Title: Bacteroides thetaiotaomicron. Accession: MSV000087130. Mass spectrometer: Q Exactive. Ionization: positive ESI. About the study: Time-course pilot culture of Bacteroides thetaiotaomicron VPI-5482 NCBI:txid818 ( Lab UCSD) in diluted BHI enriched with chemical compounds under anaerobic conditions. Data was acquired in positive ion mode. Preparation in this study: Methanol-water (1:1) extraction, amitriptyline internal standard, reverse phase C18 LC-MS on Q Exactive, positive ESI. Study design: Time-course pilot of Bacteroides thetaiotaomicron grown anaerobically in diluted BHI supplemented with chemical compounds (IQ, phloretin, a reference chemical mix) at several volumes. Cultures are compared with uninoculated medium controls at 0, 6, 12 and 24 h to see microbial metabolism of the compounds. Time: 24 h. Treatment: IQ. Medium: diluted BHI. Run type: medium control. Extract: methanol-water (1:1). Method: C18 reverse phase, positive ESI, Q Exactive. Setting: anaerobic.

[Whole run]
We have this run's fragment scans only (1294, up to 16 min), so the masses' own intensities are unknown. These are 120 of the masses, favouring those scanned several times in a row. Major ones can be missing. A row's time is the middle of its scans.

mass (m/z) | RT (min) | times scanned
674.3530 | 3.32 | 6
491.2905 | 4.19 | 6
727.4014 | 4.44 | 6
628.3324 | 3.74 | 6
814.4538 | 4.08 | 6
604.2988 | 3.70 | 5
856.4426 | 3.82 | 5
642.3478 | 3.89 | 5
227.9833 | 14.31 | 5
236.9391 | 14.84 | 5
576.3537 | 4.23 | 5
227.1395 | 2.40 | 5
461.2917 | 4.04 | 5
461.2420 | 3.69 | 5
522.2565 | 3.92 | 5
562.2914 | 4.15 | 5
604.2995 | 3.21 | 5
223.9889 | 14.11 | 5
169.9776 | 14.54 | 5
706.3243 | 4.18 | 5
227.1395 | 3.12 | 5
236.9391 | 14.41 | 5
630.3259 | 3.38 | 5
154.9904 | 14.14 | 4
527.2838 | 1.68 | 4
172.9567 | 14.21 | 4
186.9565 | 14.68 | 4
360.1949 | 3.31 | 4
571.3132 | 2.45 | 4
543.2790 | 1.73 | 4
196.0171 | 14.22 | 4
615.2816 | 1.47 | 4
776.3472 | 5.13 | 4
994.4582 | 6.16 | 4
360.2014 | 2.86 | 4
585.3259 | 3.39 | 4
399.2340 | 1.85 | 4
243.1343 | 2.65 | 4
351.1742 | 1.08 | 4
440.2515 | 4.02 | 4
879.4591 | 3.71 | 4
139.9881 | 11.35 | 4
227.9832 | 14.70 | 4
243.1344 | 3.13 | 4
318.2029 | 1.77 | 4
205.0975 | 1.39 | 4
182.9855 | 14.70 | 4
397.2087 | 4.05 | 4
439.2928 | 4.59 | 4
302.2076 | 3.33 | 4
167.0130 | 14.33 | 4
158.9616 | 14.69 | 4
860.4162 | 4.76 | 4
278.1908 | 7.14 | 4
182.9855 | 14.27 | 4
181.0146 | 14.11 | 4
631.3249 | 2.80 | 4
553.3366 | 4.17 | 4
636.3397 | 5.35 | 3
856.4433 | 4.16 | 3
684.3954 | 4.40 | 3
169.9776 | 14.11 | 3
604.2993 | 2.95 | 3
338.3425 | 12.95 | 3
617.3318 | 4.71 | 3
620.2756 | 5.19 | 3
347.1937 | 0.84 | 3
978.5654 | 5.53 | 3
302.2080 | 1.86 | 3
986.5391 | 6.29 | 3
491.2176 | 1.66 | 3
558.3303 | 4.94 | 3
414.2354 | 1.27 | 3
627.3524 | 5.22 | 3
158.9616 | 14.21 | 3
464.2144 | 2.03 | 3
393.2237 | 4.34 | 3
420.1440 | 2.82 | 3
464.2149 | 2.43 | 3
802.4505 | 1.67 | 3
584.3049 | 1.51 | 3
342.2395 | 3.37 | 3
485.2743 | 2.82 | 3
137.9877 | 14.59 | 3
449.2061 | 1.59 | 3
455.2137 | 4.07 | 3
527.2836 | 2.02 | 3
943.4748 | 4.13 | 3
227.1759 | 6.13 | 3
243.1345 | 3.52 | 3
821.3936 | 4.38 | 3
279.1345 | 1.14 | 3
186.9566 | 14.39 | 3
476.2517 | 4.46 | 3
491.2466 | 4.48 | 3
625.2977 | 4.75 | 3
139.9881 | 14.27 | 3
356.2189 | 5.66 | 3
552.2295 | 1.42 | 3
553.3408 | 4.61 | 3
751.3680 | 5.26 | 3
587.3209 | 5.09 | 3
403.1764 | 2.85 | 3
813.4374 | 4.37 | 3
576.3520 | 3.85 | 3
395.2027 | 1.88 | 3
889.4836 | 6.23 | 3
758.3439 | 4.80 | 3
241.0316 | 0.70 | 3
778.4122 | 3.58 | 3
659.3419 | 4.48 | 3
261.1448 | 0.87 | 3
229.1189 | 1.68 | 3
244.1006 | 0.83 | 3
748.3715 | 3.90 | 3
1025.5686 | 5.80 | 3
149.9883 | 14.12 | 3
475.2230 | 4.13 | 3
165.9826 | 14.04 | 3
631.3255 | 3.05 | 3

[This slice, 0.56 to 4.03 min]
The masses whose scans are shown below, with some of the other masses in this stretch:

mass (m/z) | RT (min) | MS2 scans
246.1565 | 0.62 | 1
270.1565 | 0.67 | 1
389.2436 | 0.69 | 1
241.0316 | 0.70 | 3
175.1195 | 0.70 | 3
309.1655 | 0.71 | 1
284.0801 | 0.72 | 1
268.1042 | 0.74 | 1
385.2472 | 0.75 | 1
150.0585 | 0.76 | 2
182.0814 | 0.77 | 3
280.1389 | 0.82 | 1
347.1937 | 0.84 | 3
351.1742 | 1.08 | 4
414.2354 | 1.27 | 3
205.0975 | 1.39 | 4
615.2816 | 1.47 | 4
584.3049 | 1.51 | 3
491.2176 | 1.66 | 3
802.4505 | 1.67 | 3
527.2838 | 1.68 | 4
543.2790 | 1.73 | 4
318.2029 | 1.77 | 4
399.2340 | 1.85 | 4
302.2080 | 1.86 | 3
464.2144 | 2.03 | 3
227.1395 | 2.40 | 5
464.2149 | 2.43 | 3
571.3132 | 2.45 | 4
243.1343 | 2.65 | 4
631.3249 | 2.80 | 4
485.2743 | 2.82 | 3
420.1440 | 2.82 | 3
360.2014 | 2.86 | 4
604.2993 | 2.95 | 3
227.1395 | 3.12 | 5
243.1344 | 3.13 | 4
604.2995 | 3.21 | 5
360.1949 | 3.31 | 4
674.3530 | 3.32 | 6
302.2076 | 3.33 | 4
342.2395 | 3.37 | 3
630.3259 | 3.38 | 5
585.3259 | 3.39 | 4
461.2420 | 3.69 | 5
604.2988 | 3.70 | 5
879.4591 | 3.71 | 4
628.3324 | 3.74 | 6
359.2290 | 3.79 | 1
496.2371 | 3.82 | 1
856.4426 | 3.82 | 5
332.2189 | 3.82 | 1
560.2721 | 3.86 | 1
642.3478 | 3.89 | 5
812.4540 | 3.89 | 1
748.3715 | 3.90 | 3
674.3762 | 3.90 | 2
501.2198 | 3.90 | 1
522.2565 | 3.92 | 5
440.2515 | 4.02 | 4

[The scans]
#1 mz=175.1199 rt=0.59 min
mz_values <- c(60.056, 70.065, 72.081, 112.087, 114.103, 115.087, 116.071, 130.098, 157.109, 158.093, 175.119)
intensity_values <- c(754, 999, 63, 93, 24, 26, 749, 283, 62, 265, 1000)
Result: Arginine, C6H14N4O2, [M+H]+, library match (level 2). SMILES C(=O)(O)C(N)CCCNC(=N)N Regioisomers cannot be ruled out by MS2. (Organic acids and derivatives > Carboxylic acids and derivatives).
Annotated peaks:
- m/z 70.065 C4H8N+
- m/z 72.081 C4H10N+
- m/z 112.087 C5H10N3+
- m/z 114.103 C5H12N3+
- m/z 115.087 C5H11N2O+
- m/z 116.071 C5H10NO2+
- m/z 130.098 C5H12N3O+
- m/z 157.109 C6H13N4O+
- m/z 158.093 C6H12N3O2+
- m/z 175.119 C6H15N4O2+ precursor

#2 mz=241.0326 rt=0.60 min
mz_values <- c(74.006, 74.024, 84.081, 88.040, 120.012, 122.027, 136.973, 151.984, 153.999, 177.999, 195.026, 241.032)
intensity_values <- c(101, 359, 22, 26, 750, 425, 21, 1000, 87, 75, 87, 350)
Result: Level 2: Cystine | C6H12N2O4S2 | [M+H]+ | NC(CSSCC(N)C(=O)O)C(=O)O. Class: Organic acids and derivatives > Carboxylic acids and derivatives.
Annotated peaks:
- m/z 74.006 C2H4NS+
- m/z 74.024 C2H4NO2+
- m/z 88.040 C3H6NO2+
- m/z 120.012 C3H6NO2S+
- m/z 122.027 C3H8NO2S+
- m/z 136.973 C3H5O2S2+
- m/z 151.984 C3H6NO2S2+
- m/z 153.999 C3H8NO2S2+
- m/z 177.999 C5H8NO2S2+
- m/z 195.026 C5H11N2O2S2+
- m/z 241.032 C6H13N2O4S2+ precursor

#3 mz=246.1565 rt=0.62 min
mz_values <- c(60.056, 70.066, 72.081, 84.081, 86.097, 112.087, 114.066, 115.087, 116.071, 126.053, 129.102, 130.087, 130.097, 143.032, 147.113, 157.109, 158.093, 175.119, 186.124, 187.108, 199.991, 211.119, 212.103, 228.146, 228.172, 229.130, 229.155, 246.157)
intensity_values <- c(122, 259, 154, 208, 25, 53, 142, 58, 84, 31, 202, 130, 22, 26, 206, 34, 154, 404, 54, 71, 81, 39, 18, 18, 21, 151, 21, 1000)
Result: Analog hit: 2-(2-amino-5-carbamimidamidopentanamido)-3-methylpentanoic acid | CCC(C)C(NC(=O)C(N)CCCN=C(N)N)C(=O)O | [M+H]+ | delta -42.0470 | -C3H6. So [M+H]+ of C9H19N5O3. The formula is firmer than the structure.
Annotated peaks:
- m/z 70.066 C4H8N+
- m/z 72.081 C4H10N+
- m/z 84.081 C5H10N+
- m/z 86.097 C5H12N+
- m/z 112.087 C5H10N3+
- m/z 114.066 C4H8N3O+
- m/z 115.087 C5H11N2O+
- m/z 116.071 C5H10NO2+
- m/z 129.102 C6H13N2O+
- m/z 130.097 C5H12N3O+
- m/z 157.109 C6H13N4O+
- m/z 158.093 C6H12N3O2+
- m/z 175.119 C6H15N4O2+
- m/z 186.124 C8H16N3O2+
- m/z 187.108 C8H15N2O3+
- m/z 211.119 C9H15N4O2+
- m/z 228.146 C9H18N5O2+
- m/z 229.130 C9H17N4O3+
- m/z 246.157 C9H20N5O3+ precursor

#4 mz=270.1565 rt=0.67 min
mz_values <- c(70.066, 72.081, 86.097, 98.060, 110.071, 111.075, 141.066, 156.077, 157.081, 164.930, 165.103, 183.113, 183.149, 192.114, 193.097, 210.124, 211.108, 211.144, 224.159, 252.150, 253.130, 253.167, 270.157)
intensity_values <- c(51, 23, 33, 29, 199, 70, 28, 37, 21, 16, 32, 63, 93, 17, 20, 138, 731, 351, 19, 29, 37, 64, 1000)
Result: Likely formula C11H19N5O3 ([M+H]+, ion C11H20N5O3+). Class: Carboxylic acids and derivatives.
Ranked candidates for C11H19N5O3 [M+H]+:
- N=C(N)NCCCC1NC(=O)C2CC(O)CN2C1=O (in silico) 0.17
- something else 0.83
Annotated peaks:
- m/z 70.066 C4H8N+
- m/z 86.097 C5H12N+
- m/z 98.060 C5H8NO+
- m/z 110.071 C5H8N3+
- m/z 156.077 C6H10N3O2+
- m/z 165.103 C9H13N2O+
- m/z 183.113 C9H15N2O2+
- m/z 183.149 C10H19N2O+
- m/z 210.124 C10H16N3O2+
- m/z 211.108 C10H15N2O3+
- m/z 253.130 C11H17N4O3+
- m/z 270.157 C11H20N5O3+ precursor

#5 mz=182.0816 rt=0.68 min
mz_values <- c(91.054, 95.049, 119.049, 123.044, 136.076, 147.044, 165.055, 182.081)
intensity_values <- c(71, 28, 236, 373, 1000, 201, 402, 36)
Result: Tyrosine, C9H11NO3, [M+H]+, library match (level 2). SMILES NC(Cc1ccc(O)cc1)C(=O)O. Belongs to Organic acids and derivatives > Carboxylic acids and derivatives.
Annotated peaks:
- m/z 91.054 C7H7+
- m/z 95.049 C6H7O+
- m/z 119.049 C8H7O+
- m/z 123.044 C7H7O2+
- m/z 136.076 C8H10NO+
- m/z 147.044 C9H7O2+
- m/z 165.055 C9H9O3+
- m/z 182.081 C9H12NO3+ precursor

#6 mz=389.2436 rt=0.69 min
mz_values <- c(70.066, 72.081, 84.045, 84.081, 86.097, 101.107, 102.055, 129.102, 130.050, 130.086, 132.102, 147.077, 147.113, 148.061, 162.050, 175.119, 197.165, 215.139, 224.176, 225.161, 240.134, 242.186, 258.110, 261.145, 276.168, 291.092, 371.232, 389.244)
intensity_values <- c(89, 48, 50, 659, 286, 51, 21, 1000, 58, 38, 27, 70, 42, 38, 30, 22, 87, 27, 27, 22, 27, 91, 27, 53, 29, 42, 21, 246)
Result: Best formula C22H32N2O4 as [M+H]+; not identified further.
Annotated peaks:
- m/z 70.066 C4H8N+
- m/z 72.081 C4H10N+
- m/z 84.045 C4H6NO+
- m/z 84.081 C5H10N+
- m/z 86.097 C5H12N+
- m/z 101.107 C5H13N2+
- m/z 129.102 C6H13N2O+
- m/z 130.050 C5H8NO3+
- m/z 147.077 C5H11N2O3+
- m/z 147.113 C6H15N2O2+
- m/z 197.165 C11H21N2O+
- m/z 389.244 C22H33N2O4+ precursor

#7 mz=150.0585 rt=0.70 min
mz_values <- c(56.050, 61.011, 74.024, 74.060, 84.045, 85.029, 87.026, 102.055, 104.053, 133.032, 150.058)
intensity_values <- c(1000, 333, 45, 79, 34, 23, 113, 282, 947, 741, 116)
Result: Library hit: Methionine; C5H11NO2S; [M+H]+; CSCCC(N)C(=O)O. Class: Organic acids and derivatives > Carboxylic acids and derivatives.
Annotated peaks:
- m/z 56.050 C3H6N+
- m/z 61.011 C2H5S+
- m/z 74.024 C2H4NO2+
- m/z 74.060 C3H8NO+
- m/z 84.045 C4H6NO+
- m/z 85.029 C4H5O2+
- m/z 87.026 C4H7S+
- m/z 102.055 C4H8NO2+
- m/z 104.053 C4H10NS+
- m/z 133.032 C5H9O2S+
- m/z 150.058 C5H12NO2S+ precursor

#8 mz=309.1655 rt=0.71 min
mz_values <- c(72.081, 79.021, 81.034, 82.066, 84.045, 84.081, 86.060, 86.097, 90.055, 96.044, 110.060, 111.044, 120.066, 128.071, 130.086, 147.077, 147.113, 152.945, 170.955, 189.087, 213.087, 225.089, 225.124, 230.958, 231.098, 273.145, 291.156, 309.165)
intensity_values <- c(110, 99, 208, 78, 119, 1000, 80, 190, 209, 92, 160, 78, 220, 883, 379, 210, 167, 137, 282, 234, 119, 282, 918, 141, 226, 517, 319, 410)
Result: Level 3: C12H24N2O7 | [M+H]+ | fructosyl-lysine or isomer | NC(CCCCNCC(=O)C(O)C(O)C(O)CO)C(=O)O. (Organic acids and derivatives / Carboxylic acids and derivatives).
Annotated peaks:
- m/z 81.034 C5H5O+
- m/z 82.066 C5H8N+
- m/z 84.081 C5H10N+
- m/z 96.044 C5H6NO+
- m/z 110.060 C6H8NO+
- m/z 111.044 C6H7O2+
- m/z 128.071 C6H10NO2+
- m/z 130.086 C6H12NO2+
- m/z 147.077 C5H11N2O3+
- m/z 147.113 C6H15N2O2+
- m/z 225.124 C11H17N2O3+
- m/z 273.145 C12H21N2O5+
- m/z 291.156 C12H23N2O6+
- m/z 309.165 C12H25N2O7+ precursor

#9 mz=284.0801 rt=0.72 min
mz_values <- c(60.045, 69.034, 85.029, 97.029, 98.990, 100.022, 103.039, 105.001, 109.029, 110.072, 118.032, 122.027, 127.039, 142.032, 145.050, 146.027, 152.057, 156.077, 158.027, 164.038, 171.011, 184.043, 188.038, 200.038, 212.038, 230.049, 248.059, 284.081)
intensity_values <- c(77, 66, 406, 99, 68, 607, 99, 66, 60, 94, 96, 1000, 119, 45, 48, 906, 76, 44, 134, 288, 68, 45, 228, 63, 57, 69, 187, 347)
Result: Likely formula C9H17NO7S ([M+H]+, ion C9H18NO7S+).
Ranked candidates for C9H17NO7S [M+H]+:
- O=C(O)C1CSC(C(O)C(O)C(O)C(O)CO)N1 0.16
- O=C(O)C(CS)NC1OC(CO)C(O)C(O)C1O 0.04
- O=CC(NC(CS)C(=O)O)C(O)C(O)C(O)CO 0.04
- something else 0.76
Annotated peaks:
- m/z 60.045 C2H6NO+
- m/z 69.034 C4H5O+
- m/z 85.029 C4H5O2+
- m/z 97.029 C5H5O2+
- m/z 98.990 C4H3OS+
- m/z 100.022 C4H6NS+
- m/z 103.039 C4H7O3+
- m/z 105.001 C3H5O2S+
- m/z 109.029 C6H5O2+
- m/z 118.032 C4H8NOS+
- m/z 122.027 C3H8NO2S+
- m/z 127.039 C6H7O3+
- m/z 142.032 C6H8NOS+
- m/z 145.050 C6H9O4+
- m/z 146.027 C5H8NO2S+
- m/z 158.027 C6H8NO2S+
- m/z 164.038 C5H10NO3S+
- m/z 171.011 C7H7O3S+
- m/z 184.043 C8H10NO2S+
- m/z 188.038 C7H10NO3S+
- m/z 200.038 C8H10NO3S+
- m/z 212.038 C9H10NO3S+
- m/z 230.049 C9H12NO4S+
- m/z 248.059 C9H14NO5S+
- m/z 284.081 C9H18NO7S+ precursor

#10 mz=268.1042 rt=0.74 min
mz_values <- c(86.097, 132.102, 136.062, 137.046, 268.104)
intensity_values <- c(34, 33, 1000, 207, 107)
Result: Likely formula C10H13N5O4 ([M+H]+, ion C10H14N5O4+). Class: Purine nucleosides.
Ranked candidates for C10H13N5O4 [M+H]+:
- Adenosine, Nc1ncnc2c1ncn2C1OC(CO)C(O)C1O 0.28
- something else 0.72
Annotated peaks:
- m/z 136.062 C5H6N5+
- m/z 137.046 C5H5N4O+
- m/z 268.104 C10H14N5O4+ precursor

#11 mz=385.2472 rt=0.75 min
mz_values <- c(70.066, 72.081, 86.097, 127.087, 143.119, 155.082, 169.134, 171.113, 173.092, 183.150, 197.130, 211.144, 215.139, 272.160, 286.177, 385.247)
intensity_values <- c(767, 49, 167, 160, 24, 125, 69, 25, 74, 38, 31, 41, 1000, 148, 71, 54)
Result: Likely formula C18H32N4O5 ([M+H]+, ion C18H33N4O5+). Class: Polypeptides.
Ranked candidates for C18H32N4O5 [M+H]+:
- CC(C)CC(N)C(=O)NCC(=O)N1CCCC1C(=O)NC(C(=O)O)C(C)C (in silico) 0.11
- CCC(C)C(N)C(=O)NCC(=O)N1CCCC1C(=O)NC(C(=O)O)C(C)C (in silico) 0.09
- something else 0.80
Annotated peaks:
- m/z 70.066 C4H8N+
- m/z 72.081 C4H10N+
- m/z 86.097 C5H12N+
- m/z 127.087 C6H11N2O+
- m/z 155.082 C7H11N2O2+
- m/z 169.134 C9H17N2O+
- m/z 173.092 C7H13N2O3+
- m/z 211.144 C11H19N2O2+
- m/z 215.139 C10H19N2O3+
- m/z 272.160 C12H22N3O4+
- m/z 286.177 C13H24N3O4+
- m/z 385.247 C18H33N4O5+ precursor

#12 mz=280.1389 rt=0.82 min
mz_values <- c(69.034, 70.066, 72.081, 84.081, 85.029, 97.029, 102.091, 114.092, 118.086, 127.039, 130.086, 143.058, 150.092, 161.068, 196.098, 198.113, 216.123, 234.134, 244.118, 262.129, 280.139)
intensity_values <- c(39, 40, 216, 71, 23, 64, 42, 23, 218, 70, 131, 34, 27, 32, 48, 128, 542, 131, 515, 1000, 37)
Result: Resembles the [M+H]+ spectrum of a known compound (CC(C)(C)C(N)C(=O)OCC(=O)C(O)C(O)C(O)CO, m/z 294.1547); the precursor differs by -CH2. Ion C11H22NO7+, neutral C11H21NO7. Suggests one CH2 fewer (demethylated form or lower homolog). The link is tentative.
Annotated peaks:
- m/z 70.066 C4H8N+
- m/z 72.081 C4H10N+
- m/z 84.081 C5H10N+
- m/z 85.029 C4H5O2+
- m/z 97.029 C5H5O2+
- m/z 102.091 C5H12NO+
- m/z 114.092 C6H12NO+
- m/z 118.086 C5H12NO2+
- m/z 130.086 C6H12NO2+
- m/z 150.092 C9H12NO+
- m/z 196.098 C10H14NO3+
- m/z 198.113 C10H16NO3+
- m/z 216.123 C10H18NO4+
- m/z 234.134 C10H20NO5+
- m/z 244.118 C11H18NO5+
- m/z 262.129 C11H20NO6+
- m/z 280.139 C11H22NO7+ precursor

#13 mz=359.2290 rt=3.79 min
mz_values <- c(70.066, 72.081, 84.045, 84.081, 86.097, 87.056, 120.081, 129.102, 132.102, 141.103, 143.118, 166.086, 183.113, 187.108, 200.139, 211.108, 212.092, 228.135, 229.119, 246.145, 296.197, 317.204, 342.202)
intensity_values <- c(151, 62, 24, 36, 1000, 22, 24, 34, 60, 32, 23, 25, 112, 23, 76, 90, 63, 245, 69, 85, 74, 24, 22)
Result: [M+H]+ of C16H30N4O5; a weak lead is Leu-Asn-Ile, CCC(C)C(NC(=O)C(CC(N)=O)NC(=O)C(N)CC(C)C)C(=O)O or something close to it.
Ranked candidates for C16H30N4O5 [M+H]+:
- Leu-Asn-Ile, CCC(C)C(NC(=O)C(CC(N)=O)NC(=O)C(N)CC(C)C)C(=O)O 0.17
- Ile-Asn-Ile, CCC(C)C(N)C(=O)NC(CC(N)=O)C(=O)NC(C(=O)O)C(C)CC 0.12
- Ile-Asn-Leu, CCC(C)C(N)C(=O)NC(CC(N)=O)C(=O)NC(CC(C)C)C(=O)O 0.07
- Leu-Asn-Leu, CC(C)CC(N)C(=O)NC(CC(N)=O)C(=O)NC(CC(C)C)C(=O)O 0.06
- something else 0.58
Annotated peaks:
- m/z 70.066 C4H8N+
- m/z 72.081 C4H10N+
- m/z 86.097 C5H12N+
- m/z 132.102 C6H14NO2+
- m/z 183.113 C9H15N2O2+
- m/z 200.139 C9H18N3O2+
- m/z 211.108 C10H15N2O3+
- m/z 212.092 C10H14NO4+
- m/z 228.135 C10H18N3O3+
- m/z 229.119 C10H17N2O4+
- m/z 246.145 C10H20N3O4+
- m/z 296.197 C15H26N3O3+

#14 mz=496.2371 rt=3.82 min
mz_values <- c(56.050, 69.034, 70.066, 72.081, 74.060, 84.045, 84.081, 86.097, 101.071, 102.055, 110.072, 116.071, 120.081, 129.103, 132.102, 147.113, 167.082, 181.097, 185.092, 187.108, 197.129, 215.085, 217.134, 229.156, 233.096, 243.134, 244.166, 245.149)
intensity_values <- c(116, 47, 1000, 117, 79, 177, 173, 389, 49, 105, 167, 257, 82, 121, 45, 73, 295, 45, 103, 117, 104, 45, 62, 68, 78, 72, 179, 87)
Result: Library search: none. No confident formula. Small ions: 167.082 C8H11N2O2+, 147.113 C6H15N2O2+, 129.103 C6H13N2O+, 120.081 C8H10N+, 116.071 C5H10NO2+, 102.055 C4H8NO2+, 86.097 C5H12N+, 84.081 C5H10N+, 84.045 C4H6NO+, 74.060 C3H8NO+, 72.081 C4H10N+, 70.066 C4H8N+, 56.050 C3H6N+.

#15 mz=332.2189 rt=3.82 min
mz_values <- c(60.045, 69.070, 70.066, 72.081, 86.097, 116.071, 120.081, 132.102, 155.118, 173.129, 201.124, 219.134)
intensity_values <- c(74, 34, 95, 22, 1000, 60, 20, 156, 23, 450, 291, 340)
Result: Likely formula C15H29N3O5 ([M+H]+, ion C15H30N3O5+).
Ranked candidates for C15H29N3O5 [M+H]+:
- Ile-Ser-Ile, CCC(C)C(N)C(=O)NC(CO)C(=O)NC(C(=O)O)C(C)CC 0.11
- Leu-Ser-Leu, CC(C)CC(N)C(=O)NC(CO)C(=O)NC(CC(C)C)C(=O)O 0.06
- Ile-Ser-Leu, CCC(C)C(N)C(=O)NC(CO)C(=O)NC(CC(C)C)C(=O)O 0.04
- Leu-Ser-Ile, CCC(C)C(NC(=O)C(CO)NC(=O)C(N)CC(C)C)C(=O)O 0.04
- something else 0.75
Annotated peaks:
- m/z 60.045 C2H6NO+
- m/z 70.066 C4H8N+
- m/z 86.097 C5H12N+
- m/z 116.071 C5H10NO2+
- m/z 132.102 C6H14NO2+
- m/z 173.129 C8H17N2O2+
- m/z 201.124 C9H17N2O3+
- m/z 219.134 C9H19N2O4+

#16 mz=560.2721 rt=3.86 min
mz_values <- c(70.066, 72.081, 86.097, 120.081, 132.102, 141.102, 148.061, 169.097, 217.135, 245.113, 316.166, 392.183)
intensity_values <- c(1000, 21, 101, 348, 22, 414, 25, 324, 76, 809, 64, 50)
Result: Likely CC(N)C(=O)N1CCCC1C(=O)NC(Cc1ccccc1)C(=O)N1CCCC1C(=O)NC(CCC(=O)O)C(=O)O or a close isomer (C27H37N5O8, [M+H]+). Class: Polypeptides.
Annotated peaks:
- m/z 70.066 C4H8N+
- m/z 86.097 C5H12N+
- m/z 120.081 C8H10N+
- m/z 141.102 C7H13N2O+
- m/z 169.097 C8H13N2O2+
- m/z 217.135 C13H17N2O+
- m/z 245.113 C10H17N2O5+
- m/z 316.166 C17H22N3O3+
- m/z 392.183 C19H26N3O6+

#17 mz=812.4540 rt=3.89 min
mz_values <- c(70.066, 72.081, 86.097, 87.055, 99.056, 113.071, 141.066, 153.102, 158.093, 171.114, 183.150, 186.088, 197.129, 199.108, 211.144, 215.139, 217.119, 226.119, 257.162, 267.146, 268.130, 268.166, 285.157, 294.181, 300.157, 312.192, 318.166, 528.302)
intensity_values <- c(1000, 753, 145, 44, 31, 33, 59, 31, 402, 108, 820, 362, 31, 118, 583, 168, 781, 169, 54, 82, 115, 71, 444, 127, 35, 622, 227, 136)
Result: Best ion formula, uncertain: C36H62N9O12+.
Annotated peaks:
- m/z 70.066 C4H8N+
- m/z 72.081 C4H10N+
- m/z 86.097 C5H12N+
- m/z 87.055 C3H7N2O+
- m/z 141.066 C6H9N2O2+
- m/z 158.093 C6H12N3O2+
- m/z 171.114 C8H15N2O2+
- m/z 183.150 C10H19N2O+
- m/z 186.088 C7H12N3O3+
- m/z 199.108 C9H15N2O3+
- m/z 211.144 C11H19N2O2+
- m/z 215.139 C10H19N2O3+
- m/z 217.119 C9H17N2O4+
- m/z 226.119 C10H16N3O3+
- m/z 257.162 C11H21N4O3+
- m/z 267.146 C12H19N4O3+
- m/z 268.166 C13H22N3O3+
- m/z 312.192 C15H26N3O4+
- m/z 318.166 C13H24N3O6+

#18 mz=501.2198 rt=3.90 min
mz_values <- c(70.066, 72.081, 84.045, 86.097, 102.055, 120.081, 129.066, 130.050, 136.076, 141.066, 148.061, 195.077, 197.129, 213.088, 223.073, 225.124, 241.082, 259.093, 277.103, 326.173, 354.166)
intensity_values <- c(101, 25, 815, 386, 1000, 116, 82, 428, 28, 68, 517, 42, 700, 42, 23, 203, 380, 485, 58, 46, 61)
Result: Likely formula C21H32N4O10 ([M+H]+, ion C21H33N4O10+).
Ranked candidates for C21H32N4O10 [M+H]+:
- CC(C)CC(NC(=O)C1CCC(=O)N1)C(=O)NC(CCC(=O)O)C(=O)NC(CCC(=O)O)C(=O)O (in silico) 0.13
- CCC(C)C(NC(=O)C1CCC(=O)N1)C(=O)NC(CCC(=O)O)C(=O)NC(CCC(=O)O)C(=O)O (in silico) 0.05
- something else 0.82
Annotated peaks:
- m/z 70.066 C4H8N+
- m/z 84.045 C4H6NO+
- m/z 86.097 C5H12N+
- m/z 102.055 C4H8NO2+
- m/z 120.081 C8H10N+
- m/z 129.066 C5H9N2O2+
- m/z 130.050 C5H8NO3+
- m/z 141.066 C6H9N2O2+
- m/z 148.061 C5H10NO4+
- m/z 195.077 C9H11N2O3+
- m/z 197.129 C10H17N2O2+
- m/z 213.088 C9H13N2O4+
- m/z 225.124 C11H17N2O3+
- m/z 241.082 C10H13N2O5+
- m/z 259.093 C10H15N2O6+
- m/z 277.103 C10H17N2O7+
- m/z 354.166 C16H24N3O6+

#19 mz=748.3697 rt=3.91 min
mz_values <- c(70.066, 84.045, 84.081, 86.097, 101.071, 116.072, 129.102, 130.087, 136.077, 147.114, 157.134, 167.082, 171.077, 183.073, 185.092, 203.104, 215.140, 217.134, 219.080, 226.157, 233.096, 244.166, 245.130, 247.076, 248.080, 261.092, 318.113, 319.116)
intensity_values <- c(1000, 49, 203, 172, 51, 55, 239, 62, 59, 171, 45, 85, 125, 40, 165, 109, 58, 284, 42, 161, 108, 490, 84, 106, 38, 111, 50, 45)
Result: Likely CSCCC(NC(=O)C(N)CCC(=O)O)C(=O)N1CCCC1C(=O)NC(Cc1ccccc1)C(=O)N1CCCC1C(=O)NC(CCCCN)C(=O)O or a close isomer (C35H53N7O9S, [M+H]+). Class: Polypeptides.
Annotated peaks:
- m/z 70.066 C4H8N+
- m/z 84.045 C4H6NO+
- m/z 84.081 C5H10N+
- m/z 86.097 C5H12N+
- m/z 101.071 C4H9N2O+
- m/z 116.072 C5H10NO2+
- m/z 129.102 C6H13N2O+
- m/z 130.087 C6H12NO2+
- m/z 136.077 C8H10NO+
- m/z 147.114 C6H15N2O2+
- m/z 157.134 C8H17N2O+
- m/z 167.082 C8H11N2O2+
- m/z 171.077 C7H11N2O3+
- m/z 185.092 C8H13N2O3+
- m/z 215.140 C10H19N2O3+
- m/z 217.134 C13H17N2O+
- m/z 244.166 C11H22N3O3+

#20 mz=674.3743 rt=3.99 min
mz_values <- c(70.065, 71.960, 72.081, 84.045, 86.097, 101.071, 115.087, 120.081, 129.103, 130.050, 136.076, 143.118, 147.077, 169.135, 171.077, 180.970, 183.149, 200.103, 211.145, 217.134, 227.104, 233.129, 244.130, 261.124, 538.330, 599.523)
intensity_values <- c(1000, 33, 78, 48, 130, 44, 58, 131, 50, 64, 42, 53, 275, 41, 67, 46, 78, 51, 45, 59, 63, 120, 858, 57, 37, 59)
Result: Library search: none. No confident formula. Small ions: 171.077 C7H11N2O3+, 147.077 C5H11N2O3+, 143.118 C7H15N2O+, 130.050 C5H8NO3+, 120.081 C8H10N+, 115.087 C5H11N2O+, 86.097 C5H12N+, 72.081 C4H10N+, 70.065 C4H8N+.

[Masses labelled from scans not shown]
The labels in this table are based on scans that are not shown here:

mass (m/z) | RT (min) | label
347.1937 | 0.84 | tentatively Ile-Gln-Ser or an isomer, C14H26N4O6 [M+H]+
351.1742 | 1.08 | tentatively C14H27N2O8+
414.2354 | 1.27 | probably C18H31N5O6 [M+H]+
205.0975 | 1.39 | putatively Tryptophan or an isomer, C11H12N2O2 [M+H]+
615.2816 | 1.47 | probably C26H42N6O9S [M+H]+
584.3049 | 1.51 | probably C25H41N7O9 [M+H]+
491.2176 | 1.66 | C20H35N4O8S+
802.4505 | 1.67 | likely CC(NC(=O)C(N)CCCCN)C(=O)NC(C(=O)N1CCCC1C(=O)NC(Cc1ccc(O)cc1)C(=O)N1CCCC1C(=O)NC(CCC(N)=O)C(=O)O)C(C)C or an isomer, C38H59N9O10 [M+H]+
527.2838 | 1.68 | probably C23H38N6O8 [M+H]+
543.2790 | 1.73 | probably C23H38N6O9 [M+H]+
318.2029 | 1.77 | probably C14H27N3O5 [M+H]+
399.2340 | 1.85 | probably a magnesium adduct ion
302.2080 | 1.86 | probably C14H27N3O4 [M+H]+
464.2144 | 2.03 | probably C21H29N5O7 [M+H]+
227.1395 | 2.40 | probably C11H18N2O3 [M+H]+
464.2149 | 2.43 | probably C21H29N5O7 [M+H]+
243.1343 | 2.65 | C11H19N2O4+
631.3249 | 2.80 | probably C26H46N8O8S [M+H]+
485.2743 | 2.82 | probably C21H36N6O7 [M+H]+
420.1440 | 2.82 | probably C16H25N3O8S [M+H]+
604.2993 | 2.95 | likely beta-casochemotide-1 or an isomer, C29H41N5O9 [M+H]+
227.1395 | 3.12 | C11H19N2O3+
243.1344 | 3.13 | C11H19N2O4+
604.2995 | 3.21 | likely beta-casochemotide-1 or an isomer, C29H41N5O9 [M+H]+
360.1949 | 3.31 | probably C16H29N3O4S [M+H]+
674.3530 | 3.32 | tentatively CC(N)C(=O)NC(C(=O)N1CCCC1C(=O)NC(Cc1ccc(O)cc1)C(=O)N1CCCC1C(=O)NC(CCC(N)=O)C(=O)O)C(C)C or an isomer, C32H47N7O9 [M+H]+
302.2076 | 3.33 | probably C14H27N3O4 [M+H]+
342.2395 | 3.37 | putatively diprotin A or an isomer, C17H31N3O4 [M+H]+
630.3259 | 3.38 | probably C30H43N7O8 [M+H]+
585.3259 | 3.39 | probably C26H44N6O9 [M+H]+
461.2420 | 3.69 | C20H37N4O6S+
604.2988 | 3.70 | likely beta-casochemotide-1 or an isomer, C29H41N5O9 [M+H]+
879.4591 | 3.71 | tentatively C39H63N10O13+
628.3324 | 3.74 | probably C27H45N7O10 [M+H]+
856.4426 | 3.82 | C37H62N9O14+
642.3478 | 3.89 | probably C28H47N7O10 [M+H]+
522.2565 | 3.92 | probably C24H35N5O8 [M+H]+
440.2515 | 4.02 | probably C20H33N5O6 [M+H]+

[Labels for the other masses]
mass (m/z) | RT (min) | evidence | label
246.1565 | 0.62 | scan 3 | probably C9H19N5O3 [M+H]+
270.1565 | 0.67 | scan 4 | probably C11H19N5O3 [M+H]+
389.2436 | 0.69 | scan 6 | probably C22H32N2O4 [M+H]+
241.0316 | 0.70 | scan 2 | putatively Cystine, C6H12N2O4S2 [M+H]+
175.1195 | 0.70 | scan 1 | putatively Arginine, C6H14N4O2 [M+H]+
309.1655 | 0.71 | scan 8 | tentatively fructosyl-lysine or an isomer, C12H24N2O7 [M+H]+
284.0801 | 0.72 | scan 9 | probably C9H17NO7S [M+H]+
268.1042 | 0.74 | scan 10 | probably C10H13N5O4 [M+H]+
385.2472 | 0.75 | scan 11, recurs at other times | probably C18H32N4O5 [M+H]+ (perhaps background, or a peak's tail)
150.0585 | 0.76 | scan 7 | putatively Methionine, C5H11NO2S [M+H]+
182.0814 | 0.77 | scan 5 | putatively Tyrosine, C9H11NO3 [M+H]+
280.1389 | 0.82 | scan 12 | probably C11H21NO7 [M+H]+
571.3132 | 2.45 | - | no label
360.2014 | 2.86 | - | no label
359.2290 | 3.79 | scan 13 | tentatively Leu-Asn-Ile or an isomer, C16H30N4O5 [M+H]+
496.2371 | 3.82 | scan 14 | no label
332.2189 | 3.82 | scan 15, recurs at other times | probably C15H29N3O5 [M+H]+ (perhaps background, or a peak's tail)
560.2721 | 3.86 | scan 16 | likely CC(N)C(=O)N1CCCC1C(=O)NC(Cc1ccccc1)C(=O)N1CCCC1C(=O)NC(CCC(=O)O)C(=O)O or an isomer, C27H37N5O8 [M+H]+
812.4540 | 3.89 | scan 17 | tentatively C36H62N9O12+
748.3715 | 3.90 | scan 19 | likely CSCCC(NC(=O)C(N)CCC(=O)O)C(=O)N1CCCC1C(=O)NC(Cc1ccccc1)C(=O)N1CCCC1C(=O)NC(CCCCN)C(=O)O or an isomer, C35H53N7O9S [M+H]+
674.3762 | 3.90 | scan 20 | no label
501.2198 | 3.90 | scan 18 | probably C21H32N4O10 [M+H]+